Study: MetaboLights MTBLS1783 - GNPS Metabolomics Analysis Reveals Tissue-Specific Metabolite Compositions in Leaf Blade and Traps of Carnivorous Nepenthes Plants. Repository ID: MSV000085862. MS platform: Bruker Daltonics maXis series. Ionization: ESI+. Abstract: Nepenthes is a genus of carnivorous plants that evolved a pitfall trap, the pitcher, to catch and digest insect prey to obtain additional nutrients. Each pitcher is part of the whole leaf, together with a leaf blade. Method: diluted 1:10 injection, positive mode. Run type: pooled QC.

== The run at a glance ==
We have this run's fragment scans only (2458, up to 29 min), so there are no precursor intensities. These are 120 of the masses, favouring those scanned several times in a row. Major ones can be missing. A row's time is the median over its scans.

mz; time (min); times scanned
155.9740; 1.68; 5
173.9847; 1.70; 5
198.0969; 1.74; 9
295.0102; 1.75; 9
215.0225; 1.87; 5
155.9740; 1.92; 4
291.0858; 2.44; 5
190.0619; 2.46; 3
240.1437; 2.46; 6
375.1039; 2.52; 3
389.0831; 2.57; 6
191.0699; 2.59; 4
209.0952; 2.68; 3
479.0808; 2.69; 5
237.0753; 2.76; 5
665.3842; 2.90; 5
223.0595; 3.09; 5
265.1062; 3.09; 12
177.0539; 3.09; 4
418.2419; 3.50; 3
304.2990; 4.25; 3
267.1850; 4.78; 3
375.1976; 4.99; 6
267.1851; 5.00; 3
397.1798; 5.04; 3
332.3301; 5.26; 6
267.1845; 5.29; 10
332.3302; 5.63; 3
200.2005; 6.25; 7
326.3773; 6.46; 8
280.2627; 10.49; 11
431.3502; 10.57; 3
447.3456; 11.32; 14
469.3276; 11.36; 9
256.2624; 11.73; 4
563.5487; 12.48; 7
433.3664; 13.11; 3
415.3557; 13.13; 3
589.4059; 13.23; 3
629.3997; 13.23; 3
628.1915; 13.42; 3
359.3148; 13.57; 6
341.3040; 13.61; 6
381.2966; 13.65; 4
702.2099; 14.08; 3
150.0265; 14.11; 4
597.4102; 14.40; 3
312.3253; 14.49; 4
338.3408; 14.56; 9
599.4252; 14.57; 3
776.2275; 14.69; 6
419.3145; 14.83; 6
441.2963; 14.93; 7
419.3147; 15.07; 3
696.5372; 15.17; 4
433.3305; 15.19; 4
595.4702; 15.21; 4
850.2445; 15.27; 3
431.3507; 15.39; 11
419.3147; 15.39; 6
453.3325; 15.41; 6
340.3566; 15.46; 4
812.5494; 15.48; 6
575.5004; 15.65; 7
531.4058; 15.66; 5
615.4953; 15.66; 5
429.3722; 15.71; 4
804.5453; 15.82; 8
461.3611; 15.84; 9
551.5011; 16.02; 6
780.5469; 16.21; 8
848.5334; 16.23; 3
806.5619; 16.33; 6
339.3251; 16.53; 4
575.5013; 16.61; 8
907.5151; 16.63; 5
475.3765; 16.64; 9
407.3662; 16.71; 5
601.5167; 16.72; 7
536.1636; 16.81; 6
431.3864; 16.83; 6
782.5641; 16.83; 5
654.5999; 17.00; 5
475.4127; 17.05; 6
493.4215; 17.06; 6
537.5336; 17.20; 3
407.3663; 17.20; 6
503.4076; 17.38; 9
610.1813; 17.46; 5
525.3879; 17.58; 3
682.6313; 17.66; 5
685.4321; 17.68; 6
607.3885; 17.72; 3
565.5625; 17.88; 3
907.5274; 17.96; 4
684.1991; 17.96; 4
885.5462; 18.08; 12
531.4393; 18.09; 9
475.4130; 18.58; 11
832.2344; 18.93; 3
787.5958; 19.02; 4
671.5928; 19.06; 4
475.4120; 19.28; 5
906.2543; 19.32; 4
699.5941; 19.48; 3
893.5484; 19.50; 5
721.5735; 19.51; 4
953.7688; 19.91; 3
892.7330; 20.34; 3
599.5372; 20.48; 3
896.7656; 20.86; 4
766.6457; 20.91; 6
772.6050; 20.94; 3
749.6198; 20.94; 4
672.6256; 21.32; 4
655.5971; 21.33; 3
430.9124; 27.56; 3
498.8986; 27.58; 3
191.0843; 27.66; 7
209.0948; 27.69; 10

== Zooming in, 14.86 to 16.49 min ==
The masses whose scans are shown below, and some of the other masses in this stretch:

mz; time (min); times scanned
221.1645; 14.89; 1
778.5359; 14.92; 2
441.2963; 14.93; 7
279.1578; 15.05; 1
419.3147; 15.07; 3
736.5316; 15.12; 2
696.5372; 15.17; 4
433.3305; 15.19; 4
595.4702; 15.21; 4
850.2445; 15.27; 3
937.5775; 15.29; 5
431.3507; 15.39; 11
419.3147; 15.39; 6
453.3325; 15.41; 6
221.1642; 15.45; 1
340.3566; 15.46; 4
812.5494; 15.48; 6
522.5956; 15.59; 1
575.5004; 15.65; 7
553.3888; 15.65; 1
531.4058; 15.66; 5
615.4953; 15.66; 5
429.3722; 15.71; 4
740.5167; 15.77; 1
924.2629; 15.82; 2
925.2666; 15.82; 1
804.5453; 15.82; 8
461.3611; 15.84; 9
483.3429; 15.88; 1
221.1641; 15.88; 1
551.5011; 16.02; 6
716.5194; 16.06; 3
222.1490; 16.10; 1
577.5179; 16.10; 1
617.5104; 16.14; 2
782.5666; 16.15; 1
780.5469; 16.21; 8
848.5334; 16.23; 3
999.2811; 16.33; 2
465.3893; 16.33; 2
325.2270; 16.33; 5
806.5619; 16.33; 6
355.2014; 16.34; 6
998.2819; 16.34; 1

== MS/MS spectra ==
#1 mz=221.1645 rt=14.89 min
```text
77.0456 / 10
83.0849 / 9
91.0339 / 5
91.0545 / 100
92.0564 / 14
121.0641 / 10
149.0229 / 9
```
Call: Assigned product ions: 121.0641 C8H9O+, 91.0545 C7H7+. C13H21N2O+; most likely C13H20N2O as [M+H]+. No structure assigned.

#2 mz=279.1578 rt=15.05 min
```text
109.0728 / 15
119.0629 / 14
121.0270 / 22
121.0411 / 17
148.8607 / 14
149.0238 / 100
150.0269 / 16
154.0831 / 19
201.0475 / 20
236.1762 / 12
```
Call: C16H23O4+; most likely C16H22O4 as [M+H]+. No structure assigned. Some main peaks are unassigned, so the spectrum may be mixed.

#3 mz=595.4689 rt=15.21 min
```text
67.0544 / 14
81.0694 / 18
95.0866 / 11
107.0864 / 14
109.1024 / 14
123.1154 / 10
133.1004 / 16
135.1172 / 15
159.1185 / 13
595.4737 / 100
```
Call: Fragments: 135.1172 C10H15+, 133.1004 C10H13+, 107.0864 C8H11+, 81.0694 C6H9+. Tentative composition C39H63O4+.

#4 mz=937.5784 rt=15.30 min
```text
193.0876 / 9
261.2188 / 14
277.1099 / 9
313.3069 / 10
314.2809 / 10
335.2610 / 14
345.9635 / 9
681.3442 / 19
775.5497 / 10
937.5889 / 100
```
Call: Tentative composition C51H86O13P+.

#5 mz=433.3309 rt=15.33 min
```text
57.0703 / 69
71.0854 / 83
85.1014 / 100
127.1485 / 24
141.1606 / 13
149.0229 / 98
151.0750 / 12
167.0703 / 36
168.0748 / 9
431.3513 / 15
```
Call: Peaks explained: 149.0229 C8H5O3+, 85.1014 C6H13+, 71.0854 C5H11+, 57.0703 C4H9+. C27H45O4+; most likely C27H44O4 as [M+H]+. No structure assigned. Likely class: Benzene and substituted derivatives.
Ranked candidates for C27H44O4 [M+H]+: CC(C)CCCCCCCOC(=O)c1ccccc1C(=O)OCCCCCCC(C)C 14%; 2-O-decyl 1-O-nonyl benzene-1,2-dicarboxylate, CCCCCCCCCCOC(=O)c1ccccc1C(=O)OCCCCCCCCC 9%; none of these 77%

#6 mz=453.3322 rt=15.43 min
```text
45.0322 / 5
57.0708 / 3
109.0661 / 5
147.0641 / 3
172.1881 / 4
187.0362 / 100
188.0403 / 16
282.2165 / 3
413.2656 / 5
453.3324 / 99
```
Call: Tentative composition C28H46NaO3+. Another ion of the same compound would help confirm this.

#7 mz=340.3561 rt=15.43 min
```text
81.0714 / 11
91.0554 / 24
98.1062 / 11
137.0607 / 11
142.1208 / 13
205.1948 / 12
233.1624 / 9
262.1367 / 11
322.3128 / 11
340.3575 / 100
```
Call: Tentative composition C22H46NO+. This scan alone may not settle the call.

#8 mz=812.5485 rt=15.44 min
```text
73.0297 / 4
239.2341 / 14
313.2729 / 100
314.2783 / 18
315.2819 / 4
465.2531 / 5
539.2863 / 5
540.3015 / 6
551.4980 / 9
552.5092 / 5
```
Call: Assigned product ions: 540.3015 C24H46NO12+, 539.2863 C25H47O10S+, 313.2729 C19H37O3+. Tentatively the lipid SQDG 32:0 (C41H78O12S, [M+NH4]+).

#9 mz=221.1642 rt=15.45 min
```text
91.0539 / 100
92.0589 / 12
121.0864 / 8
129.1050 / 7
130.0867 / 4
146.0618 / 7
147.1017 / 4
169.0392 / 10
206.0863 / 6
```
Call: Composition C13H21N2O+; not identified further. This scan alone may not settle the call.

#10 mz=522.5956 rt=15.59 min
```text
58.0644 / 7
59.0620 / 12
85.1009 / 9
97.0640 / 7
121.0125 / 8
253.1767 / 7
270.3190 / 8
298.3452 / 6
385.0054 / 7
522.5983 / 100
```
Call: Tentative composition C36H76N+.

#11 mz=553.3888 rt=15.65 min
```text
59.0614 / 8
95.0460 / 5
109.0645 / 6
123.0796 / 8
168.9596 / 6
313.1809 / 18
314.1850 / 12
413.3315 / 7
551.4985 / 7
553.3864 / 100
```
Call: Composition C30H58NaO5S+; not identified further. Another ion of the same compound would help confirm this.

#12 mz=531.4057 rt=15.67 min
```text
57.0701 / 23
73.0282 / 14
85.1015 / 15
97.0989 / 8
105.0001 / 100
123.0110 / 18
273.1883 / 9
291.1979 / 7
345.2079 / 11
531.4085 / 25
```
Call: Peaks explained: 123.0110 C3H7O3S+, 105.0001 C3H5O2S+, 85.1015 C6H13+. [M+H]+ of C30H58O5S; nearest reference CCCCCCCCCCCCOC(=O)CCSCCC(=O)OCCCCCCC(O)CCCCC, or a close isomer. Branching and double-bond position are not determined by this spectrum. Belongs to Carboxylic acids and derivatives.

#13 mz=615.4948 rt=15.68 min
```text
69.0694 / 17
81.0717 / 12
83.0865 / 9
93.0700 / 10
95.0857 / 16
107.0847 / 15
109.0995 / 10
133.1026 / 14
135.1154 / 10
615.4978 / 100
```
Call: Assigned ions: 95.0857 C7H11+, 69.0694 C5H9+. C39H67O5+; most likely C39H66O5 as [M+H]+. No structure assigned.

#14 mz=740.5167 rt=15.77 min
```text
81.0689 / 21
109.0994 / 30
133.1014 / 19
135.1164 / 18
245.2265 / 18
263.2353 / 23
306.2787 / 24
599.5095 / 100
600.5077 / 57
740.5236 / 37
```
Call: Fragment formulas: 600.5077 C35H71NO4P+, 306.2787 C20H36NO+, 263.2353 C18H31O+, 135.1164 C10H15+, 133.1014 C10H13+, 81.0689 C6H9+. Tentative composition C41H75NO8P+.

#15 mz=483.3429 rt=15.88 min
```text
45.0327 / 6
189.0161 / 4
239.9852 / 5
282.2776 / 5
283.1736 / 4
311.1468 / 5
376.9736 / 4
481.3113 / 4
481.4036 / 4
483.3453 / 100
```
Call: Composition C29H48NaO4+; not identified further. Another ion of the same compound would help confirm this.

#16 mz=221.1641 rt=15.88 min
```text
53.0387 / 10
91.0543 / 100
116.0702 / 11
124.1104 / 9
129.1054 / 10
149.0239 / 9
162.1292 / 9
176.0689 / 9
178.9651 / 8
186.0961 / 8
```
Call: Fragment formulas: 91.0543 C7H7+, 53.0387 C4H5+. C13H21N2O+; most likely C13H20N2O as [M+H]+. No structure assigned.
Ranked candidates for C13H20N2O [M+H]+: CC(=O)NCCCCNCc1ccccc1 (in silico) 20%; none of these 80%

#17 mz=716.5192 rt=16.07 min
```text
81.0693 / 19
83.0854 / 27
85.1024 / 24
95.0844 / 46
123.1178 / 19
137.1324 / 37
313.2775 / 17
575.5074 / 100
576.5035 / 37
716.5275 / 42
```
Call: Assigned product ions: 137.1324 C10H17+, 95.0844 C7H11+. PE 34:2, C39H74NO8P, [M+H]+; phosphatidylethanolamine by its class-specific fragments.

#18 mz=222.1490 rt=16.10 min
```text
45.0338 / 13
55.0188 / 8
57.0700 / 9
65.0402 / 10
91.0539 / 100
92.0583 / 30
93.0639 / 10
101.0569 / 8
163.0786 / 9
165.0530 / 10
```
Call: Assigned ions: 91.0539 C7H7+, 57.0700 C4H9+, 45.0338 C2H5O+. Tentative composition C13H20NO2+.

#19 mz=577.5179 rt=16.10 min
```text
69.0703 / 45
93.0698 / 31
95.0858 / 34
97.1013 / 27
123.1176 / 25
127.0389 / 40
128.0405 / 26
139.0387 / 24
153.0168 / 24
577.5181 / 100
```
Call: Assigned product ions: 127.0389 C6H7O3+, 123.1176 C9H15+, 97.1013 C7H13+, 95.0858 C7H11+, 93.0698 C7H9+, 69.0703 C5H9+. Tentative composition C37H69O4+.

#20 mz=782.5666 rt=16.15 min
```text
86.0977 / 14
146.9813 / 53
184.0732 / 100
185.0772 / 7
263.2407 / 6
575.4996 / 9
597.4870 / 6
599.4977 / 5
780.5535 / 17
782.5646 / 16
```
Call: Tentative composition C44H81NO8P+. Likely class: Glycerophospholipids.

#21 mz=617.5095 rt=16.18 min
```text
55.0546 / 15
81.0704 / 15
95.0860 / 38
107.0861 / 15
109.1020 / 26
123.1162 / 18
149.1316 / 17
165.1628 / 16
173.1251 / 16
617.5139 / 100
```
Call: Peaks explained: 123.1162 C9H15+, 109.1020 C8H13+, 95.0860 C7H11+. C39H69O5+; most likely C39H68O5 as [M+H]+. No structure assigned.

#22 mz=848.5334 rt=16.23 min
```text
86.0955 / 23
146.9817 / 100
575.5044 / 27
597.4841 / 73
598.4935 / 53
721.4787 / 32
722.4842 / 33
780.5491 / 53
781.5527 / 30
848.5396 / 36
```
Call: By mass alone: 86.0955 C5H12N+. Possible markers: 86.0955 (leucine or isoleucine immonium). Formula: undetermined. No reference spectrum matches.

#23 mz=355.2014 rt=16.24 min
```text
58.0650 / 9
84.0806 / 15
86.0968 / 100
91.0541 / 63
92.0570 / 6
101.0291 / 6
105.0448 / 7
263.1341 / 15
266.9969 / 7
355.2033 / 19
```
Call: Composition C21H27N2O3+; not identified further. This scan alone may not settle the call.

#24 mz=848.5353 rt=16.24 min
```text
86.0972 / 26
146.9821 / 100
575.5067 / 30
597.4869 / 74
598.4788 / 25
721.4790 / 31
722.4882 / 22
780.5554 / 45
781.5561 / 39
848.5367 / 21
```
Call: By mass alone: 86.0972 C5H12N+. Possible markers: 86.0972 (leucine or isoleucine immonium). Formula: undetermined. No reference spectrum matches.

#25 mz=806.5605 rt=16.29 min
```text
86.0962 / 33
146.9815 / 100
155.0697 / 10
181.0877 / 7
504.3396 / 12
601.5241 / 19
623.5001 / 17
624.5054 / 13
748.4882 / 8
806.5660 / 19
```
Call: Tentative composition C44H82NNaO8P+. Likely class: Glycerophospholipids. This scan alone may not settle the call.

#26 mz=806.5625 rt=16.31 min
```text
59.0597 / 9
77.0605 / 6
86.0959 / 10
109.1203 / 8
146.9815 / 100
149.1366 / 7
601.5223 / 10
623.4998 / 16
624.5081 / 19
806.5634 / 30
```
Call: Assigned ions: 146.9815 C2H5NaO4P+, 86.0959 C5H12N+, 77.0605 C3H9O2+. Tentatively the lipid PC 36:3 (C44H82NO8P, [M+Na]+).

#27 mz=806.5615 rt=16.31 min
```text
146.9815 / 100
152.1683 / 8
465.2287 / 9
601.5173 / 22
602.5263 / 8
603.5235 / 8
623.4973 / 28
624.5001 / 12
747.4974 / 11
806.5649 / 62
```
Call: Tentative composition C46H81NO8P+. This scan alone may not settle the call.

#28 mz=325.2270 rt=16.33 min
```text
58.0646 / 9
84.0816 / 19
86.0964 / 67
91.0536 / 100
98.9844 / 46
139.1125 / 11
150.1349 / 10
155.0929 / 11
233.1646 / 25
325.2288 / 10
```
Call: Fragment formulas: 233.1646 C14H21N2O+, 91.0536 C7H7+, 86.0964 C5H12N+. Likely Denatonium, CC[N+](CC)(CC(=O)Nc1c(C)cccc1C)Cc1ccccc1 (C21H29N2O, [M]+). Likely class: Carboxylic acids and derivatives.
Ranked candidates for C21H29N2O [M]+: Denatonium, CC[N+](CC)(CC(=O)Nc1c(C)cccc1C)Cc1ccccc1 87%; none of these 13%

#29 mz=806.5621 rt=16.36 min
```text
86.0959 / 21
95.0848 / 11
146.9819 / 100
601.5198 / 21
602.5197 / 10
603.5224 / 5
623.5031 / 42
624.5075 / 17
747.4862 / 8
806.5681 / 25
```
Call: Tentative composition C44H82NNaO8P+.

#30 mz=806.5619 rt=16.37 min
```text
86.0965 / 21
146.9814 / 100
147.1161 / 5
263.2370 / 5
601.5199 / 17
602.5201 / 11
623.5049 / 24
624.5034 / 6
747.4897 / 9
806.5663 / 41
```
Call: Peaks explained: 623.5049 C41H67O4+, 601.5199 C39H69O4+, 146.9814 C2H5NaO4P+, 86.0965 C5H12N+. Tentative composition C44H82NNaO8P+.

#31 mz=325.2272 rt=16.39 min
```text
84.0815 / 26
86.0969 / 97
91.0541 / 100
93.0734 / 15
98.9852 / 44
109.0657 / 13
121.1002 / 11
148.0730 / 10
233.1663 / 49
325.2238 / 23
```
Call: Likely Denatonium, CC[N+](CC)(CC(=O)Nc1c(C)cccc1C)Cc1ccccc1 (C21H29N2O, [M]+). Likely class: Carboxylic acids and derivatives.
Ranked candidates for C21H29N2O [M]+: Denatonium, CC[N+](CC)(CC(=O)Nc1c(C)cccc1C)Cc1ccccc1 87%; none of these 13%

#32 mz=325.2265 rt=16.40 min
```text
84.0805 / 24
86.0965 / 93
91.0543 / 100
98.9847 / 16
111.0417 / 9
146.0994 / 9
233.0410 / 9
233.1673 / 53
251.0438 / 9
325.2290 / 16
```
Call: Likely Denatonium, CC[N+](CC)(CC(=O)Nc1c(C)cccc1C)Cc1ccccc1 (C21H29N2O, [M]+). Likely class: Carboxylic acids and derivatives.
Ranked candidates for C21H29N2O [M]+: Denatonium, CC[N+](CC)(CC(=O)Nc1c(C)cccc1C)Cc1ccccc1 87%; none of these 13%

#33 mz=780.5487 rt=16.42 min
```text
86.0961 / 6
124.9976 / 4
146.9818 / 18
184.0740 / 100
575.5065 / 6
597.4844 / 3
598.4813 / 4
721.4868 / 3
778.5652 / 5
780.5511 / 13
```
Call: Tentative composition C42H80NNaO8P+. Likely class: Glycerophospholipids.

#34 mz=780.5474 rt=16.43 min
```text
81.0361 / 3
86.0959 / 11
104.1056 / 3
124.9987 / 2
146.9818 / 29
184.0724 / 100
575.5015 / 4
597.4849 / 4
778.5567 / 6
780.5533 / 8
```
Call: Fragments: 184.0724 C5H15NO4P+, 86.0959 C5H12N+. Probably PC 36:5, C44H78NO8P, as [M+H]+.

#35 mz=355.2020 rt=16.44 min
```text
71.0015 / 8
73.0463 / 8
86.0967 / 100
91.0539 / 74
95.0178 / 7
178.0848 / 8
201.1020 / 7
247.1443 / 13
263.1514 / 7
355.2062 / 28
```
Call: Composition C21H27N2O3+; not identified further. This scan alone may not settle the call.

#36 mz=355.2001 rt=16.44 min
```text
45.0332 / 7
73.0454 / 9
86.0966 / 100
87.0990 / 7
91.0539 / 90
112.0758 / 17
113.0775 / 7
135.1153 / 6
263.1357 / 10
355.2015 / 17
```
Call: Composition C21H27N2O3+; not identified further. This scan alone may not settle the call.

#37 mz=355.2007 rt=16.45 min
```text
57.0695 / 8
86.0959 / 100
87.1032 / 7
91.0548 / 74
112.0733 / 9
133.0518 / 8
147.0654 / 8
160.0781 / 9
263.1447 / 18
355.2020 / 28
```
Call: Composition C21H27N2O3+; not identified further. This scan alone may not settle the call.

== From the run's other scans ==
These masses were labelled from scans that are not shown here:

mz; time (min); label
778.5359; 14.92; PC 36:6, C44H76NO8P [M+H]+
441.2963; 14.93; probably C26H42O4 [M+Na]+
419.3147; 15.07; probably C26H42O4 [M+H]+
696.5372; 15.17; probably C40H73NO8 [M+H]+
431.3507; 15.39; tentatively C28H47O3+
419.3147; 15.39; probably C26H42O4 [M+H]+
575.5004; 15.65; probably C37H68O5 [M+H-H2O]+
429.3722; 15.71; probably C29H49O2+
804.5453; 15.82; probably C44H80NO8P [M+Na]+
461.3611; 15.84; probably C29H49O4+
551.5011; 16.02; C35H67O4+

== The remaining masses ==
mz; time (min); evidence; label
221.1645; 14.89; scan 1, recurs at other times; probably C13H20N2O [M+H]+ (perhaps background, or a peak's tail)
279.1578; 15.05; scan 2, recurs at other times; probably C16H22O4 [M+H]+ (the spectrum may be mixed) (perhaps background, or a peak's tail)
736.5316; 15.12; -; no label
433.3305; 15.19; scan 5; probably C27H44O4 [M+H]+
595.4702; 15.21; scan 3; tentatively C39H63O4+
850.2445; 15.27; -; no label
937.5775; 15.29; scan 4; tentatively C51H86O13P+
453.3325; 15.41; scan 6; tentatively C28H46NaO3+
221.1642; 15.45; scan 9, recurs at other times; probably C13H21N2O+ (perhaps background, or a peak's tail)
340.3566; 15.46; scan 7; tentatively C22H46NO+
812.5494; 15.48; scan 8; tentatively SQDG 32:0, C41H78O12S [M+NH4]+
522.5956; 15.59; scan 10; tentatively C36H76N+
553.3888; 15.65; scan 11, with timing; probably [M+Na]+ of the molecule that gives 531.4058 (tentatively CCCCCCCCCCCCOC(=O)CCSCCC(=O)OCCCCCCC(O)CCCCC or an isomer), usually a lab contaminant
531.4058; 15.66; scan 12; tentatively CCCCCCCCCCCCOC(=O)CCSCCC(=O)OCCCCCCC(O)CCCCC or an isomer, C30H58O5S [M+H]+, usually a lab contaminant
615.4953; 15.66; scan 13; probably C39H66O5 [M+H]+
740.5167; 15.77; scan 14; tentatively C41H75NO8P+
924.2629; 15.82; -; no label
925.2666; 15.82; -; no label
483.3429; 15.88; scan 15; probably C29H48NaO4+
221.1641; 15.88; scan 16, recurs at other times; probably C13H20N2O [M+H]+ (perhaps background, or a peak's tail)
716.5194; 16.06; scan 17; PE 34:2, C39H74NO8P [M+H]+
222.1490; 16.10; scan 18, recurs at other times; tentatively C13H20NO2+ (perhaps background, or a peak's tail)
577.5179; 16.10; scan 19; tentatively C37H69O4+
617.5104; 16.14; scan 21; probably C39H68O5 [M+H]+
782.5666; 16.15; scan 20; tentatively C44H81NO8P+
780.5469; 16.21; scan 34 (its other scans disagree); likely PC 36:5, C44H78NO8P [M+H]+
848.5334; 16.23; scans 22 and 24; no label
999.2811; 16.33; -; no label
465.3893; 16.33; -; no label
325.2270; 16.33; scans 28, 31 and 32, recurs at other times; likely Denatonium, C21H29N2O [M]+, usually a lab contaminant (perhaps background, or a peak's tail)
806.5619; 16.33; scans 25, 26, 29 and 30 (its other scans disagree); tentatively PC 36:3, C44H82NO8P [M+Na]+
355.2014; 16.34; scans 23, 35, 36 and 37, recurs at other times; probably C21H27N2O3+ (perhaps background, or a peak's tail)
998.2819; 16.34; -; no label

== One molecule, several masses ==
- At 15.66 min, 2 masses probably come from one molecule, tentatively CCCCCCCCCCCCOC(=O)CCSCCC(=O)OCCCCCCC(O)CCCCC or an isomer (C30H58O5S), usually a lab contaminant: 531.4058 [M+H]+ and 553.3888 [M+Na]+.